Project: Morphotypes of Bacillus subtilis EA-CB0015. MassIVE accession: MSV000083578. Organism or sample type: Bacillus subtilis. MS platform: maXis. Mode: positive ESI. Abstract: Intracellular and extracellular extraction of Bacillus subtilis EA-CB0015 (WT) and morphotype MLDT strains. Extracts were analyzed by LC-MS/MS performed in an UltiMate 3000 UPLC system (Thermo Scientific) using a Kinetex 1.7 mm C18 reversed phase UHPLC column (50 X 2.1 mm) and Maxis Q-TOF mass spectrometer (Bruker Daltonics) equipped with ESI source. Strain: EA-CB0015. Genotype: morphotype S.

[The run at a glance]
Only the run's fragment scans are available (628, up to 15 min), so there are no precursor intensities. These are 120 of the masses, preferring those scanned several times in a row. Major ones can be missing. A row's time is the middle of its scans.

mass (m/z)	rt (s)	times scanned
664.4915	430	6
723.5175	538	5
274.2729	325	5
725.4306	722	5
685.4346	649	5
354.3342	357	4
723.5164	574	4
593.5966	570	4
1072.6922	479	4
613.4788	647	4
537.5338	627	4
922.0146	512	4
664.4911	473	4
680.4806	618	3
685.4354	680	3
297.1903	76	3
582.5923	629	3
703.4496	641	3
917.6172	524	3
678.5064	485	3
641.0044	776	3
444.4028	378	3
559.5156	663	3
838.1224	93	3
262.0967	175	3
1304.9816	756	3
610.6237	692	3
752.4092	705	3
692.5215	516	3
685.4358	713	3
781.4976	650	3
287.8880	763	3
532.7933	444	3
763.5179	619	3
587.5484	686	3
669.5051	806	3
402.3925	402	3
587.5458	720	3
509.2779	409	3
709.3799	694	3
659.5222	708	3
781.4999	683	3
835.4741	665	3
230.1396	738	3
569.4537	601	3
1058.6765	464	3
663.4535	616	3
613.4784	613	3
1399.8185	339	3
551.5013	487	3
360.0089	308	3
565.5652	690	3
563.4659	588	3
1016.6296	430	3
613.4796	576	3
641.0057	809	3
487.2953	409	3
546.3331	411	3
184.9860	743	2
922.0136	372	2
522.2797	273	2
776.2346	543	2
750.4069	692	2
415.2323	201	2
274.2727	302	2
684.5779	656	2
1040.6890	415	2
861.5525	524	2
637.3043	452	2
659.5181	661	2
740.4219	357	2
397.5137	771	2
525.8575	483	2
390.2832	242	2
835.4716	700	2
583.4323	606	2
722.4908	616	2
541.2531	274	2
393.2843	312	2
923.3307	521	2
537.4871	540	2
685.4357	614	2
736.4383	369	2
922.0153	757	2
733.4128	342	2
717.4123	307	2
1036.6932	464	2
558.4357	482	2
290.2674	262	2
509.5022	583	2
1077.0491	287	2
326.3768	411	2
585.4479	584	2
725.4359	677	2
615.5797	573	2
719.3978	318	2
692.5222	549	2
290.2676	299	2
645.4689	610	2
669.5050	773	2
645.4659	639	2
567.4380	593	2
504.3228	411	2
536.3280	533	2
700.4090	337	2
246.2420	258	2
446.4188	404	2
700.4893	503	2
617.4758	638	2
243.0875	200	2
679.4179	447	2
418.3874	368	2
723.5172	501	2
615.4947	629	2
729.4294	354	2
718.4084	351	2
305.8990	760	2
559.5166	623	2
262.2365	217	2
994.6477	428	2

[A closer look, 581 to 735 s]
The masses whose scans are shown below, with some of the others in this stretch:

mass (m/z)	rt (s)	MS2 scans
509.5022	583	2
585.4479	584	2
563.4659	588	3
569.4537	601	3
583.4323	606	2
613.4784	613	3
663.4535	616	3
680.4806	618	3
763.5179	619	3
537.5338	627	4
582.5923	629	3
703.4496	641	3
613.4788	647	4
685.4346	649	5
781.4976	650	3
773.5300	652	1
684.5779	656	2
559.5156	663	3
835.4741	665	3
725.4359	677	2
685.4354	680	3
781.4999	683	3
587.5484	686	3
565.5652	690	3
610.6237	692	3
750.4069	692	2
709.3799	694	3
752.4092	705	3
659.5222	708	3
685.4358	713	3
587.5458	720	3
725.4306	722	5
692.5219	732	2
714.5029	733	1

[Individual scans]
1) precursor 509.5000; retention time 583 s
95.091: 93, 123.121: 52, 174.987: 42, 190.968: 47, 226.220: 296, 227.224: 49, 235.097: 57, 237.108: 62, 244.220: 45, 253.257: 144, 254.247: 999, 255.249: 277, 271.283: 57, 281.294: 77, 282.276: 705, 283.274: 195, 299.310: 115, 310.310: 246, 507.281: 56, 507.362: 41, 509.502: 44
Ion formula C32H65N2O2+; adduct and structure open. This scan alone may not settle the call.

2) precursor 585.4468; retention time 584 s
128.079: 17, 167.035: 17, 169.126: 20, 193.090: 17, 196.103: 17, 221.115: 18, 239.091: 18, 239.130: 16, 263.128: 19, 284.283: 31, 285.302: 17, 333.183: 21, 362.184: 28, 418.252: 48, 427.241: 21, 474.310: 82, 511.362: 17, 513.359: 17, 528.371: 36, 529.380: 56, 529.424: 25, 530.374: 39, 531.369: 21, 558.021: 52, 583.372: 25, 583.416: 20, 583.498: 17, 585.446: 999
Ion formula C35H62NaO5+; adduct and structure open. Another ion of the same compound would help confirm this.

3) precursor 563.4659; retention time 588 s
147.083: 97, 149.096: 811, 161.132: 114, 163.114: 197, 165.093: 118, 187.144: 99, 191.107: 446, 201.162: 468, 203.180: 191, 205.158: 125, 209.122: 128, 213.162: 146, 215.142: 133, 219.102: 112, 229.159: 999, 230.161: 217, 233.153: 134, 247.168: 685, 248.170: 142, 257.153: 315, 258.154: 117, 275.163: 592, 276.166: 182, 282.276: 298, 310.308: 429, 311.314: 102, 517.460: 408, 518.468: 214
Likely formula C35H62O5 ([M+H]+, ion C35H63O5+).
Peaks: 149.096 = C10H13O+; 161.132 = C12H17+; 165.093 = C10H13O2+; 191.107 = C12H15O2+; 203.180 = C15H23+; 205.158 = C14H21O+; 215.142 = C15H19O+; 219.102 = C13H15O3+; 229.159 = C16H21O+; 233.153 = C15H21O2+; 247.168 = C16H23O2+; 257.153 = C17H21O2+; 275.163 = C17H23O3+; 517.460 = C34H61O3+ loss of CH2O2

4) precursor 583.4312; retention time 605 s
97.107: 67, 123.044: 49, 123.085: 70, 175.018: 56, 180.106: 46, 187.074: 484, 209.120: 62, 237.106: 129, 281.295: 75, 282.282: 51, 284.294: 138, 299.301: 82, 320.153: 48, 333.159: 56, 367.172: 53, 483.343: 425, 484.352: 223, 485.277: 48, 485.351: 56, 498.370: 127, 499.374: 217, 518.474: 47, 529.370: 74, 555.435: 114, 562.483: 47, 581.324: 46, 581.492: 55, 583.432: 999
Tentative composition C35H60NaO5+. Another ion of the same compound would help confirm this.
Peaks: 123.044 = C7H7O2+; 187.074 = C10H12NaO2+; 483.343 = C29H48NaO4+; 499.374 = C30H52NaO4+ loss of C5H8O; 583.432 = precursor

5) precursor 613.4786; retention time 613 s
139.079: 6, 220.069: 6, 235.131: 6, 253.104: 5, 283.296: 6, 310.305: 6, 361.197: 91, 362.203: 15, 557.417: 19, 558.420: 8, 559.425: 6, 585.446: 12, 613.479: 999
Precursor loses C2H4 to 585.446, C4H8 to 557.417. Formula: undetermined. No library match.

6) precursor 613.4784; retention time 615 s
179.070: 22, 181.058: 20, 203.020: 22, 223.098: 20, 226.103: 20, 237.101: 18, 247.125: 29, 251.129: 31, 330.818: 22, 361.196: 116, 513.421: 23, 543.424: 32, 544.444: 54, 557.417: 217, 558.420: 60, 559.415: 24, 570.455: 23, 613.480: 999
Precursor loses C4H8 to 557.417. Tentative formulas, best first: C34H65N2O7+, score 0.17. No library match.

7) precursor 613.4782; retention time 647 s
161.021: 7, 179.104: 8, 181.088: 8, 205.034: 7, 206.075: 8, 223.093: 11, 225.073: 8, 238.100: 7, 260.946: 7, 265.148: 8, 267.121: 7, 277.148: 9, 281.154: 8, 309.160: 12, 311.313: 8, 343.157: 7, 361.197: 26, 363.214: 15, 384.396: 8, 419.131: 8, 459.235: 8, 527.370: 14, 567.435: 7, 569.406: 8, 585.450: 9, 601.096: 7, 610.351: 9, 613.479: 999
Precursor loses C2H4 to 585.450, C2H6O to 567.435. Formula: undetermined. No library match.

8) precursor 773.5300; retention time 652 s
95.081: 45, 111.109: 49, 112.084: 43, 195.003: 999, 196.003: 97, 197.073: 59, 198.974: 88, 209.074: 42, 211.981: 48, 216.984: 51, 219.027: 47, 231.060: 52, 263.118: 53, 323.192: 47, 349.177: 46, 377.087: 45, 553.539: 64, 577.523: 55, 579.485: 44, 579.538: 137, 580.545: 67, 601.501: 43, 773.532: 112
Likely formula C40H79O10P ([M+Na]+, ion C40H79NaO10P+). Likely class: Glycerophospholipids.
Peaks: 195.003 = C3H9NaO6P+; 553.539 = C39H69O+; 773.532 = precursor

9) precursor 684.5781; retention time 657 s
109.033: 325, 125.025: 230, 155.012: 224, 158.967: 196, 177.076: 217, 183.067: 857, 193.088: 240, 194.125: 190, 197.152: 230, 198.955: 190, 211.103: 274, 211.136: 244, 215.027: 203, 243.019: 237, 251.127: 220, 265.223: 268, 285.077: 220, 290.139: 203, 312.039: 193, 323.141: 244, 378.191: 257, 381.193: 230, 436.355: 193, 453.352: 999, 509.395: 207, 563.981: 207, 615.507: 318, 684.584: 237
Low-mass fragments fit 125.025 C6H5O3+. Formula: undetermined. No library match.

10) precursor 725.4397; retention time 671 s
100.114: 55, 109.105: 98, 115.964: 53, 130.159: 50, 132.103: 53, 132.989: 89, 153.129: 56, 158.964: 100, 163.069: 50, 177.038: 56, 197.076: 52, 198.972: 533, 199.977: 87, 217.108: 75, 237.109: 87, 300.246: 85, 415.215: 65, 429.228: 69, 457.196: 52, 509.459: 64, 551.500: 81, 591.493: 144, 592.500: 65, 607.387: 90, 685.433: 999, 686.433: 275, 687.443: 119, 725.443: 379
Low-mass fragments fit 153.129 C10H17O+, 100.114 C6H14N+. Formula: undetermined. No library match.

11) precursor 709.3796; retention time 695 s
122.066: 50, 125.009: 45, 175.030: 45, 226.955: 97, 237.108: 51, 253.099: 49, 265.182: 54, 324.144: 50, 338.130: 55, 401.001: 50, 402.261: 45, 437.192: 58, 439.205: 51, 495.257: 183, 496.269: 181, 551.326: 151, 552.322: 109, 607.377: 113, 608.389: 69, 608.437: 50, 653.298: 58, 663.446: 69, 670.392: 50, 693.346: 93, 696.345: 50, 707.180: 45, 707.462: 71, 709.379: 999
Formula: undetermined. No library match.

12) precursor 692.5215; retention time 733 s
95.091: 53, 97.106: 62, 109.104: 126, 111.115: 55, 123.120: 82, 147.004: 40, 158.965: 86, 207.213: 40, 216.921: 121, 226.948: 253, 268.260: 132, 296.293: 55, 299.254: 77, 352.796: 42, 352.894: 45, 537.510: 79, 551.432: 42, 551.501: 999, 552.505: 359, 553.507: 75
phosphatidylethanolamine; PE 32:0; C37H74NO8P; [M+H]+.
Peaks: 207.213 = C15H27+; 551.501 = C35H67O4+

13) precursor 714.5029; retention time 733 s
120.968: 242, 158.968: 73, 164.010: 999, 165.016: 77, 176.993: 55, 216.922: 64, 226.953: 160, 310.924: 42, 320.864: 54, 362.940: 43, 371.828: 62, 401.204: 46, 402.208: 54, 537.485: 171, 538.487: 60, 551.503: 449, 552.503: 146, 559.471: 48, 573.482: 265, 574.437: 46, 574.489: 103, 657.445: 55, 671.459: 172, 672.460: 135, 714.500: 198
Appears at about the same time as scan 12, and the two masses fit one molecule, C37H74NO8P, as [M+H]+ there and [M+Na]+ here. A weak lead: PE 32:0, C37H74NO8P, [M+Na]+.
Peaks: 120.968 = C2H2O4P+; 176.993 = C3H7NaO5P+; 552.503 = C34H66NO4+; 574.489 = C36H64NO4+; 657.445 = C34H67NaO8P+ loss of C3H7N; 671.459 = C35H69NaO8P+ loss of C2H5N; 672.460 = C34H68NNaO8P+ loss of C3H6; 714.500 = precursor

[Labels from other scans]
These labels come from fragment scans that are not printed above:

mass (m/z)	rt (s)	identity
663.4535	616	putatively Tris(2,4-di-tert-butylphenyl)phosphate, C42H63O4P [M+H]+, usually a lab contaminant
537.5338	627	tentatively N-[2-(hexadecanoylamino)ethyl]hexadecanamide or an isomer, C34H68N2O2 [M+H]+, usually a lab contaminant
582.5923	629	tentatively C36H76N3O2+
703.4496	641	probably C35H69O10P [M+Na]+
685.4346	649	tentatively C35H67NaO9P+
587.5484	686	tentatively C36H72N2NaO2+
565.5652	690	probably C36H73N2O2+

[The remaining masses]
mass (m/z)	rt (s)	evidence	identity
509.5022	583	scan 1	probably C32H65N2O2+
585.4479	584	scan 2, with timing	probably [M+Na]+ of the molecule that gives 563.4659 (C35H62O5)
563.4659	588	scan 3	probably C35H62O5 [M+H]+
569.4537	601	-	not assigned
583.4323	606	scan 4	tentatively C35H60NaO5+
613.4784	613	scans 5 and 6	not assigned
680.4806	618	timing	probably [M+NH4]+ of the molecule that gives 663.4535 (putatively Tris(2,4-di-tert-butylphenyl)phosphate), usually a lab contaminant
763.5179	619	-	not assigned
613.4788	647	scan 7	not assigned
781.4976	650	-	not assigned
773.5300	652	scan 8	probably C40H79O10P [M+Na]+
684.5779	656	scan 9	not assigned
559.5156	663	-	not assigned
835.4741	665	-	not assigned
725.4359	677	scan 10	not assigned
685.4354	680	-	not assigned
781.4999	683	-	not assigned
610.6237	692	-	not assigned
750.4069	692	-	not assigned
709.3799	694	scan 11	not assigned
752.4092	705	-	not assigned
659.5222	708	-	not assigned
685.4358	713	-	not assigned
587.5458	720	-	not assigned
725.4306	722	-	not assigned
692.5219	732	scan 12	PE 32:0, C37H74NO8P [M+H]+
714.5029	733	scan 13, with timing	probably [M+Na]+ of the molecule that gives 692.5219 (PE 32:0)

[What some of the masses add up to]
- At 588 s, 2 masses probably come from one molecule, C35H62O5: 563.4659 [M+H]+ and 585.4479 [M+Na]+.
- At 616 s, 2 masses probably come from one molecule, putatively Tris(2,4-di-tert-butylphenyl)phosphate (C42H63O4P), usually a lab contaminant: 663.4535 [M+H]+ and 680.4806 [M+NH4]+.
- At 732 s, 2 masses probably come from one molecule, PE 32:0 (C37H74NO8P): 692.5219 [M+H]+ and 714.5029 [M+Na]+.